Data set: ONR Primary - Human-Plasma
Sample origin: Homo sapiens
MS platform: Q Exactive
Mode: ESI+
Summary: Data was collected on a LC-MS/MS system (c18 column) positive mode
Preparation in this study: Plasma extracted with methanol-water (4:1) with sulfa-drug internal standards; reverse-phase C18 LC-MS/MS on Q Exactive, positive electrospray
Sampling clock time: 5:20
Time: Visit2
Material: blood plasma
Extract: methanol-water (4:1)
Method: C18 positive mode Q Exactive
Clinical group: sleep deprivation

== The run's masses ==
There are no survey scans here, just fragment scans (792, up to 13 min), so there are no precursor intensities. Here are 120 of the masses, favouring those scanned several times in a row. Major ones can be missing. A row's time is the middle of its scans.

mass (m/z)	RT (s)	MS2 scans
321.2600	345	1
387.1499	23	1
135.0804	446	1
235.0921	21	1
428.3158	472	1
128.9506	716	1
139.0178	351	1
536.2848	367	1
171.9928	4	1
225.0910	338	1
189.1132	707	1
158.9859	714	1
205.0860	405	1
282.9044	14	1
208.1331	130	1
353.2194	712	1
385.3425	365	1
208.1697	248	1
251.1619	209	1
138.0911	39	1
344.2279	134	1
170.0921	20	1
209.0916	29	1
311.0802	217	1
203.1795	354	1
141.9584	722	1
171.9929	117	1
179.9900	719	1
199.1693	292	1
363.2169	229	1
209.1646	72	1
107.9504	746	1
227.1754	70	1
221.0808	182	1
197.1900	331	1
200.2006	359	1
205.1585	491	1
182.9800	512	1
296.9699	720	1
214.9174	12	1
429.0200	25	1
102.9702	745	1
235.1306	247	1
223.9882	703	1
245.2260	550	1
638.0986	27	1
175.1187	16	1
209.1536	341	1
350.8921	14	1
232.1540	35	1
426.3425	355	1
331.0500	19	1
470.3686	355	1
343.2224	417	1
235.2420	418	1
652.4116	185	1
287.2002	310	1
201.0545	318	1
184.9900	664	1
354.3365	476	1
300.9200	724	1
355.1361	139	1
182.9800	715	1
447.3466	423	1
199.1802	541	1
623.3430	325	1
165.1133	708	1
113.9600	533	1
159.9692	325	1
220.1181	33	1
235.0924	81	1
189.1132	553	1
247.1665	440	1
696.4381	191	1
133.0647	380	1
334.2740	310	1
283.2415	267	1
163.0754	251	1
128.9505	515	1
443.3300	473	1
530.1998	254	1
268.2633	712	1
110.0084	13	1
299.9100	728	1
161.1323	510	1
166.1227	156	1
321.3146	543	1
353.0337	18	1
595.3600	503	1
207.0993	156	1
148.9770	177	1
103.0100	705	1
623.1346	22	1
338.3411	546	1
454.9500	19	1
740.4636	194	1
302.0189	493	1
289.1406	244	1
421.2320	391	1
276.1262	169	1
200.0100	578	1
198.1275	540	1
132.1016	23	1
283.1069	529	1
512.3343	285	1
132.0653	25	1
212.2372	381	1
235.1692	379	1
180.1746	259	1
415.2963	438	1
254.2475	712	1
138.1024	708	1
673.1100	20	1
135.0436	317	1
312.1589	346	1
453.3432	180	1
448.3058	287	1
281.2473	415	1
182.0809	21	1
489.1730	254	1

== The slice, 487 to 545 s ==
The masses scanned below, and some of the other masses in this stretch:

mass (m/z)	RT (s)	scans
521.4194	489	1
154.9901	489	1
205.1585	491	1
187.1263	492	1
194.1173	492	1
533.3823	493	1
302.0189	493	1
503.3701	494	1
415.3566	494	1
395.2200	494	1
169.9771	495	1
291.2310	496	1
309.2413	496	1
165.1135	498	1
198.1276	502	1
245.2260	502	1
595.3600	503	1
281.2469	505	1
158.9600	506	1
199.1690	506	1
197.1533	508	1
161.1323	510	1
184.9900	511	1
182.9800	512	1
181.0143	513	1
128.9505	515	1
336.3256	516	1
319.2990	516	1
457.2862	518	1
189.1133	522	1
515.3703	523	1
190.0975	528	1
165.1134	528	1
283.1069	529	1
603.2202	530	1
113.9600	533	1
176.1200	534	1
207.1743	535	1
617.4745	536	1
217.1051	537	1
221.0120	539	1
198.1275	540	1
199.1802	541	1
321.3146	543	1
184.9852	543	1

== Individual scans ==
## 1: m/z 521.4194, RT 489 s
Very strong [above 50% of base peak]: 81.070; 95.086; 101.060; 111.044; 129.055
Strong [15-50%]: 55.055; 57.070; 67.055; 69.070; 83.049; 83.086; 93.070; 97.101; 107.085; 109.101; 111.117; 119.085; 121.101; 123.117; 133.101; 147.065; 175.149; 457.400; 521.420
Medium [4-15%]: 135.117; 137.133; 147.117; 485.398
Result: Best ion formula, uncertain: C32H57O5+. Confidence 0.72.
Peak formulas, by exact mass: m/z 521.420 C32H57O5+ (precursor); m/z 485.398 C32H53O3+ (2 H2O lost); m/z 175.149 C13H19+; m/z 147.117 C11H15+; m/z 147.065 C6H11O4+; m/z 137.133 C10H17+; m/z 135.117 C10H15+; m/z 133.101 C10H13+; m/z 129.055 C6H9O3+; m/z 123.117 C9H15+; m/z 121.101 C9H13+; m/z 119.085 C9H11+; m/z 111.117 C8H15+; m/z 111.044 C6H7O2+; m/z 109.101 C8H13+; m/z 107.085 C8H11+; m/z 101.060 C5H9O2+; m/z 97.101 C7H13+; m/z 95.086 C7H11+; m/z 93.070 C7H9+; m/z 83.086 C6H11+; m/z 83.049 C5H7O+; m/z 81.070 C6H9+; m/z 69.070 C5H9+; m/z 67.055 C5H7+; m/z 57.070 C4H9+; m/z 55.055 C4H7+

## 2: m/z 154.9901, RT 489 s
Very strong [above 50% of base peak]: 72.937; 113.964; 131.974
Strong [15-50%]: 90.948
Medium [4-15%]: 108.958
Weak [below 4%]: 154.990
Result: Likely inorganic or metal-containing ion. Confidence 0.80.

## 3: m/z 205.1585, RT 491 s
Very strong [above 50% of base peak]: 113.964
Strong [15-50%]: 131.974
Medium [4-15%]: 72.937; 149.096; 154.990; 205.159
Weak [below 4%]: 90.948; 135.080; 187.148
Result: Best ion formula, uncertain: C14H21O+. Another ion of the same compound would help confirm this. Some main peaks are unassigned, so the spectrum may be mixed.

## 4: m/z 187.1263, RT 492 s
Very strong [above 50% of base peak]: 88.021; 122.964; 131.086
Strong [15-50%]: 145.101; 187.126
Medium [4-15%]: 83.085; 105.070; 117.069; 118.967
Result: Best ion formula, uncertain: C9H19N2S+. A better scan would help confirm this.

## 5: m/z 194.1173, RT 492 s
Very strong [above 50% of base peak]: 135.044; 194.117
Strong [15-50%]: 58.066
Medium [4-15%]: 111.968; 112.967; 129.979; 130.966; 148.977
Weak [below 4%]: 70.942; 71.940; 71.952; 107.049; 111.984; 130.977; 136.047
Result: [M]+ of C11H16NO2; best candidate, uncertain: (4-carboxyphenyl)methyl-trimethylazanium, C[N+](C)(C)Cc1ccc(C(=O)O)cc1. Confidence 0.53.
Candidates for C11H16NO2 [M]+, with the chance of each: 0.53 (4-carboxyphenyl)methyl-trimethylazanium, C[N+](C)(C)Cc1ccc(C(=O)O)cc1; 0.47 not listed
Peak formulas, by exact mass: m/z 194.117 C11H16NO2+ (precursor); m/z 135.044 C8H7O2+ (C3H9N lost); m/z 107.049 C7H7O+ (C4H9NO lost); m/z 58.066 C3H8N+ (C8H8O2 lost)

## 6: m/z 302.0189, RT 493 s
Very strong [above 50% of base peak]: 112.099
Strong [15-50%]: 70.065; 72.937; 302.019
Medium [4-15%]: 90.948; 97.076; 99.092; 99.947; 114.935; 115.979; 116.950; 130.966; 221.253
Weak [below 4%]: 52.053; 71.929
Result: By mass alone: 97.076 C5H9N2+, 70.065 C4H8N+.

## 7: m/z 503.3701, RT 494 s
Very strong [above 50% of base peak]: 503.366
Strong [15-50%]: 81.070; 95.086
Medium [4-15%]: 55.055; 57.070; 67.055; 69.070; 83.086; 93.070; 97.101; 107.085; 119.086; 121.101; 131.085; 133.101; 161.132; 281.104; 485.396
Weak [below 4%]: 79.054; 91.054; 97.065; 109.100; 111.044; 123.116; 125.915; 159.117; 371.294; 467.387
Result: By mass alone: 161.132 C12H17+, 159.117 C12H15+, 133.101 C10H13+, 131.085 C10H11+, 123.116 C9H15+, 121.101 C9H13+, 119.086 C9H11+, 111.044 C6H7O2+, 109.100 C8H13+, 107.085 C8H11+, 97.101 C7H13+, 97.065 C6H9O+, 95.086 C7H11+, 93.070 C7H9+, 91.054 C7H7+, 83.086 C6H11+, 81.070 C6H9+, 79.054 C6H7+, 69.070 C5H9+, 67.055 C5H7+, 57.070 C4H9+, 55.055 C4H7+. Candidate ion formulas, none certain: C26H51N2O7+ 0.09. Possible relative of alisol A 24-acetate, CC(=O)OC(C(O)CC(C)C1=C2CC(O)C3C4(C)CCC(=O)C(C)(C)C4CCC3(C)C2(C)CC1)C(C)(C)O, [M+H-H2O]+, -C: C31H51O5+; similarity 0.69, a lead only.

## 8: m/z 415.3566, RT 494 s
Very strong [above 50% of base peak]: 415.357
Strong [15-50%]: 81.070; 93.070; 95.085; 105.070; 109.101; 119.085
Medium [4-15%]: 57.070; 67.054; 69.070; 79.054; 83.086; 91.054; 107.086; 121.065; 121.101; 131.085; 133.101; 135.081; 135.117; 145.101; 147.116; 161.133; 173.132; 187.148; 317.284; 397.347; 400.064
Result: Composition C28H47O2+; not identified further. Confidence 1.00.
Peak formulas, by exact mass: m/z 415.357 C28H47O2+ (precursor); m/z 397.347 C28H45O+ (H2O lost); m/z 317.284 C22H37O+ (C6H10O lost); m/z 187.148 C14H19+; m/z 173.132 C13H17+; m/z 161.133 C12H17+; m/z 147.116 C11H15+; m/z 145.101 C11H13+; m/z 135.117 C10H15+; m/z 135.081 C9H11O+; m/z 133.101 C10H13+; m/z 131.085 C10H11+; m/z 121.101 C9H13+; m/z 121.065 C8H9O+; m/z 119.085 C9H11+; m/z 109.101 C8H13+; m/z 107.086 C8H11+; m/z 105.070 C8H9+; m/z 95.085 C7H11+; m/z 93.070 C7H9+; m/z 91.054 C7H7+; m/z 83.086 C6H11+; m/z 81.070 C6H9+; m/z 79.054 C6H7+; m/z 69.070 C5H9+; m/z 67.054 C5H7+; m/z 57.070 C4H9+

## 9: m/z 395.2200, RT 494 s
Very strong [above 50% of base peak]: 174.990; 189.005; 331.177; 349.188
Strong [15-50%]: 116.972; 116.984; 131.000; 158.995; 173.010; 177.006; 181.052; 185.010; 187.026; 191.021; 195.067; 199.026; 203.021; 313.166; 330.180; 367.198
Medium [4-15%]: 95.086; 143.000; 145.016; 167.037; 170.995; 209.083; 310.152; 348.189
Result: By mass alone: 95.086 C7H11+.

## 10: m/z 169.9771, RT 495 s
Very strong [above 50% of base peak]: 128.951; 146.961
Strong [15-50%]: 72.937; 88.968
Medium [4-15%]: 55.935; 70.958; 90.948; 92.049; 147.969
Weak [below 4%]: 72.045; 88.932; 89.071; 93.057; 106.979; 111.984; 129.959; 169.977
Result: Likely inorganic or metal-containing ion. Confidence 0.80.

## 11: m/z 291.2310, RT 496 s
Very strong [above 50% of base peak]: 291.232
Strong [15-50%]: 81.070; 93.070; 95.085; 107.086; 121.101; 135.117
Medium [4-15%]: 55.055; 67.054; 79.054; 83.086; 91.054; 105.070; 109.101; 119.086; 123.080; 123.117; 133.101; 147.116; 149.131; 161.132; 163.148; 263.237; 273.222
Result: Composition C19H31O2+; not identified further. Confidence 1.00.
Peak formulas, by exact mass: m/z 291.232 C19H31O2+ (precursor); m/z 273.222 C19H29O+ (H2O lost); m/z 263.237 C18H31O+ (CO lost); m/z 163.148 C12H19+ (C7H12O2 lost); m/z 161.132 C12H17+ (C7H14O2 lost); m/z 149.131 C11H17+ (C8H14O2 lost); m/z 147.116 C11H15+ (C8H16O2 lost); m/z 135.117 C10H15+ (C9H16O2 lost); m/z 133.101 C10H13+ (C9H18O2 lost); m/z 123.117 C9H15+ (C10H16O2 lost); m/z 123.080 C8H11O+ (C11H20O lost); m/z 121.101 C9H13+ (C10H18O2 lost); m/z 119.086 C9H11+ (C10H20O2 lost); m/z 109.101 C8H13+ (C11H18O2 lost); m/z 107.086 C8H11+ (C11H20O2 lost); m/z 105.070 C8H9+ (C11H22O2 lost); m/z 95.085 C7H11+ (C12H20O2 lost); m/z 93.070 C7H9+ (C12H22O2 lost); m/z 91.054 C7H7+; m/z 83.086 C6H11+; m/z 81.070 C6H9+; m/z 79.054 C6H7+; m/z 67.054 C5H7+; m/z 55.055 C4H7+

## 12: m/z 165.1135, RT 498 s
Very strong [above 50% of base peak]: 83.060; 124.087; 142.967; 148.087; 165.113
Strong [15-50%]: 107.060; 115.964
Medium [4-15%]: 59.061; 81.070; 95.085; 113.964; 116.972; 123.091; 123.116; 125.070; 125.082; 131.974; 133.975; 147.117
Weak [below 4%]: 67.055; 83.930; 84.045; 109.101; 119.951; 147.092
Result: Best ion formula, uncertain: C8H13N4+. Confidence 0.80.
Peak formulas, by exact mass: m/z 165.113 C8H13N4+ (precursor); m/z 148.087 C8H10N3+ (NH3 lost); m/z 125.082 C5H9N4+ (C3H4 lost); m/z 124.087 C6H10N3+ (C2H3N lost); m/z 123.091 C7H11N2+ (CH2N2 lost); m/z 107.060 C6H7N2+ (C2H6N2 lost); m/z 83.060 C4H7N2+ (C4H6N2 lost); m/z 81.070 C6H9+ (C2H4N4 lost); m/z 59.061 C2H7N2+ (C6H6N2 lost)

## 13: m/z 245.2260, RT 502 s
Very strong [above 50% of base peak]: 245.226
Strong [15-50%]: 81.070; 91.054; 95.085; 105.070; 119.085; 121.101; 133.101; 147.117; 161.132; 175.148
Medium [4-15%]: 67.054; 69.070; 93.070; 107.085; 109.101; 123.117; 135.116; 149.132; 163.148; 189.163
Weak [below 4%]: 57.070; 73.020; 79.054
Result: Composition C18H29+; not identified further. Confidence 1.00.
Peak formulas, by exact mass: m/z 245.226 C18H29+ (precursor); m/z 189.163 C14H21+ (C4H8 lost); m/z 175.148 C13H19+ (C5H10 lost); m/z 163.148 C12H19+ (C6H10 lost); m/z 161.132 C12H17+ (C6H12 lost); m/z 149.132 C11H17+ (C7H12 lost); m/z 147.117 C11H15+ (C7H14 lost); m/z 135.116 C10H15+ (C8H14 lost); m/z 133.101 C10H13+ (C8H16 lost); m/z 123.117 C9H15+ (C9H14 lost); m/z 121.101 C9H13+ (C9H16 lost); m/z 119.085 C9H11+ (C9H18 lost); m/z 109.101 C8H13+ (C10H16 lost); m/z 107.085 C8H11+ (C10H18 lost); m/z 105.070 C8H9+ (C10H20 lost); m/z 95.085 C7H11+ (C11H18 lost); m/z 93.070 C7H9+ (C11H20 lost); m/z 91.054 C7H7+ (C11H22 lost); m/z 81.070 C6H9+ (C12H20 lost); m/z 79.054 C6H7+ (C12H22 lost); m/z 69.070 C5H9+ (C13H20 lost); m/z 67.054 C5H7+ (C13H22 lost); m/z 57.070 C4H9+ (C14H20 lost)

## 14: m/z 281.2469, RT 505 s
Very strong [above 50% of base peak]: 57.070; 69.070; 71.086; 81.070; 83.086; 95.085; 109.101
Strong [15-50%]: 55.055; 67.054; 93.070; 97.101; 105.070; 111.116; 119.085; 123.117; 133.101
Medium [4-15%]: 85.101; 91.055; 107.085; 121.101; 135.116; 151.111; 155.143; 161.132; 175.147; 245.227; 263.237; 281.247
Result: Composition C18H33O2+; not identified further. Confidence 1.00.
Peak formulas, by exact mass: m/z 281.247 C18H33O2+ (precursor); m/z 263.237 C18H31O+ (H2O lost); m/z 245.227 C18H29+ (2 H2O lost); m/z 155.143 C10H19O+ (C8H14O lost); m/z 151.111 C10H15O+ (C8H18O lost); m/z 135.116 C10H15+ (C8H18O2 lost); m/z 133.101 C10H13+; m/z 123.117 C9H15+ (C9H18O2 lost); m/z 121.101 C9H13+ (C9H20O2 lost); m/z 119.085 C9H11+; m/z 111.116 C8H15+ (C10H18O2 lost); m/z 109.101 C8H13+ (C10H20O2 lost); m/z 107.085 C8H11+ (C10H22O2 lost); m/z 105.070 C8H9+; m/z 97.101 C7H13+ (C11H20O2 lost); m/z 95.085 C7H11+ (C11H22O2 lost); m/z 93.070 C7H9+ (C11H24O2 lost); m/z 91.055 C7H7+; m/z 85.101 C6H13+ (C12H20O2 lost); m/z 83.086 C6H11+ (C12H22O2 lost); m/z 81.070 C6H9+; m/z 71.086 C5H11+; m/z 69.070 C5H9+; m/z 67.054 C5H7+; m/z 57.070 C4H9+; m/z 55.055 C4H7+

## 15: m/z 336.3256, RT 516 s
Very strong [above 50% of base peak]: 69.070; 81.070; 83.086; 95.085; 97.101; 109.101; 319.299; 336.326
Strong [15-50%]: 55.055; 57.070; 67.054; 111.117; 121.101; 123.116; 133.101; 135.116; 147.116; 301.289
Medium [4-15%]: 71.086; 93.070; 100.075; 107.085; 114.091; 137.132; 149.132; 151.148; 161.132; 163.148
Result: Composition C22H42NO+; not identified further. Confidence 0.99.
Peak formulas, by exact mass: m/z 336.326 C22H42NO+ (precursor); m/z 319.299 C22H39O+ (NH3 lost); m/z 301.289 C22H37+ (H2O + NH3 lost); m/z 163.148 C12H19+ (C10H23NO lost); m/z 161.132 C12H17+; m/z 151.148 C11H19+ (C11H23NO lost); m/z 149.132 C11H17+ (C11H25NO lost); m/z 147.116 C11H15+; m/z 137.132 C10H17+ (C12H25NO lost); m/z 135.116 C10H15+; m/z 133.101 C10H13+; m/z 123.116 C9H15+; m/z 121.101 C9H13+; m/z 114.091 C6H12NO+; m/z 111.117 C8H15+; m/z 109.101 C8H13+; m/z 107.085 C8H11+; m/z 100.075 C5H10NO+; m/z 97.101 C7H13+; m/z 95.085 C7H11+; m/z 93.070 C7H9+; m/z 83.086 C6H11+; m/z 81.070 C6H9+; m/z 71.086 C5H11+; m/z 69.070 C5H9+; m/z 67.054 C5H7+; m/z 57.070 C4H9+; m/z 55.055 C4H7+

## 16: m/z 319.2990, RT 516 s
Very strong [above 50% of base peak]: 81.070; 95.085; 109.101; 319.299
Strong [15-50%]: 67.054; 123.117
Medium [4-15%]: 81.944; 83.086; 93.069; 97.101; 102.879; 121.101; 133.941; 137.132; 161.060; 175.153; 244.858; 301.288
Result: Composition C22H39O+; not identified further. Confidence 1.00.
Peak formulas, by exact mass: m/z 319.299 C22H39O+ (precursor); m/z 301.288 C22H37+ (H2O lost); m/z 137.132 C10H17+ (C12H22O lost); m/z 123.117 C9H15+ (C13H24O lost); m/z 121.101 C9H13+ (C13H26O lost); m/z 109.101 C8H13+; m/z 97.101 C7H13+; m/z 95.085 C7H11+; m/z 93.069 C7H9+; m/z 83.086 C6H11+; m/z 81.070 C6H9+; m/z 67.054 C5H7+

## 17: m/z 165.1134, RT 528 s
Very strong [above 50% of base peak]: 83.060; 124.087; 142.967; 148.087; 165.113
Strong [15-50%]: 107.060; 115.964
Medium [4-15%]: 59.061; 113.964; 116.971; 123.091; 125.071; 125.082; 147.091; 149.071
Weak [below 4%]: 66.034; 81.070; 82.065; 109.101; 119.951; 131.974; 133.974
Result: Composition C8H13N4+; not identified further. Confidence 1.00.
Peak formulas, by exact mass: m/z 165.113 C8H13N4+ (precursor); m/z 148.087 C8H10N3+ (NH3 lost); m/z 125.082 C5H9N4+ (C3H4 lost); m/z 124.087 C6H10N3+ (C2H3N lost); m/z 123.091 C7H11N2+ (CH2N2 lost); m/z 107.060 C6H7N2+ (C2H6N2 lost); m/z 83.060 C4H7N2+ (C4H6N2 lost); m/z 59.061 C2H7N2+ (C6H6N2 lost)

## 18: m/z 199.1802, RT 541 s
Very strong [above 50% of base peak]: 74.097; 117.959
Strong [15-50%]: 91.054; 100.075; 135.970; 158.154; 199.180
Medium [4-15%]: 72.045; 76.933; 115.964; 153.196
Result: C11H23N2O+; most likely C11H22N2O as [M+H]+. No structure assigned. Confidence 0.95.
Candidates for C11H22N2O [M+H]+, with the chance of each: 0.38 3-cyclohexyl-1,1-diethylurea, CCN(CC)C(=O)NC1CCCCC1; 0.62 not listed
Peak formulas, by exact mass: m/z 199.180 C11H23N2O+ (precursor); m/z 158.154 C9H20NO+ (C2H3N lost); m/z 100.075 C5H10NO+ (C6H13N lost); m/z 91.054 C7H7+; m/z 74.097 C4H12N+ (C7H11NO lost); m/z 72.045 C3H6NO+ (C8H17N lost)

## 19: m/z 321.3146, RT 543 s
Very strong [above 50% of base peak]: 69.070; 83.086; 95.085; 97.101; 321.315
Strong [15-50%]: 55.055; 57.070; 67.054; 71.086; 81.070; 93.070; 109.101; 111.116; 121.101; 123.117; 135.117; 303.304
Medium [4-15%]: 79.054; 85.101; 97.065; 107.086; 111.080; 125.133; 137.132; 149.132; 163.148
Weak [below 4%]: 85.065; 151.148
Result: Composition C22H41O+; not identified further. Confidence 1.00.
Peak formulas, by exact mass: m/z 321.315 C22H41O+ (precursor); m/z 303.304 C22H39+ (H2O lost); m/z 163.148 C12H19+ (C10H22O lost); m/z 151.148 C11H19+ (C11H22O lost); m/z 149.132 C11H17+ (C11H24O lost); m/z 137.132 C10H17+ (C12H24O lost); m/z 135.117 C10H15+ (C12H26O lost); m/z 125.133 C9H17+ (C13H24O lost); m/z 123.117 C9H15+ (C13H26O lost); m/z 121.101 C9H13+; m/z 111.116 C8H15+; m/z 111.080 C7H11O+; m/z 109.101 C8H13+; m/z 107.086 C8H11+; m/z 97.101 C7H13+; m/z 97.065 C6H9O+; m/z 95.085 C7H11+; m/z 93.070 C7H9+; m/z 85.101 C6H13+; m/z 85.065 C5H9O+; m/z 83.086 C6H11+; m/z 81.070 C6H9+; m/z 79.054 C6H7+; m/z 71.086 C5H11+; m/z 69.070 C5H9+; m/z 67.054 C5H7+; m/z 57.070 C4H9+; m/z 55.055 C4H7+

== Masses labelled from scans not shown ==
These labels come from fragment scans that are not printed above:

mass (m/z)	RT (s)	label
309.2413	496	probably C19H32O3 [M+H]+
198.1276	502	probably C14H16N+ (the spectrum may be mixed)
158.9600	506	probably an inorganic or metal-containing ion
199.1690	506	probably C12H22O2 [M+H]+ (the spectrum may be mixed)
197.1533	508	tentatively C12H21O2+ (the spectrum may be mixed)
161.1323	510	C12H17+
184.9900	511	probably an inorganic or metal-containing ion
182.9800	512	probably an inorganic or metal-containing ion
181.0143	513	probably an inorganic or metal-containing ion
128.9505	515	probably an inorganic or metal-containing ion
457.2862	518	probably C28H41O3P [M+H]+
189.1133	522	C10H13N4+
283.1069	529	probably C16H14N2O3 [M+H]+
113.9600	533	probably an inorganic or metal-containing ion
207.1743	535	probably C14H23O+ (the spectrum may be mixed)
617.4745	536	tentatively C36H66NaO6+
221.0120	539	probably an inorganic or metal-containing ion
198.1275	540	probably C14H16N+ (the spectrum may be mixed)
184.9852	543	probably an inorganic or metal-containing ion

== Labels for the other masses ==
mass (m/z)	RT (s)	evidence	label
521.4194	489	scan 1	tentatively C32H57O5+
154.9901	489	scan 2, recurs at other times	probably an inorganic or metal-containing ion (perhaps background, or a peak's tail)
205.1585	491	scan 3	tentatively C14H21O+ (the spectrum may be mixed)
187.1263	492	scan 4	tentatively C9H19N2S+
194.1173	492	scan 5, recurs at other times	tentatively (4-carboxyphenyl)methyl-trimethylazanium, C11H16NO2 [M]+, usually a lab contaminant (perhaps background, or a peak's tail)
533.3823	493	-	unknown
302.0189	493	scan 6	unknown
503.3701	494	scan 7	unknown
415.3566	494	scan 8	C28H47O2+
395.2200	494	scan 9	unknown
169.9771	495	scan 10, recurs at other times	probably an inorganic or metal-containing ion (perhaps background, or a peak's tail)
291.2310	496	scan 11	C19H31O2+
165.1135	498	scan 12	tentatively C8H13N4+
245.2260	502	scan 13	C18H29+
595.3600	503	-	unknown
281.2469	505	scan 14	C18H33O2+
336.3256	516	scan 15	C22H42NO+
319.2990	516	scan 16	C22H39O+
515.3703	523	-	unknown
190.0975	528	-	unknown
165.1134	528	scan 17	C8H13N4+
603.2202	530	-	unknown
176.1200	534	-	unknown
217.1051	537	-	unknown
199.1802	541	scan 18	probably C11H22N2O [M+H]+
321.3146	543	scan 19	C22H41O+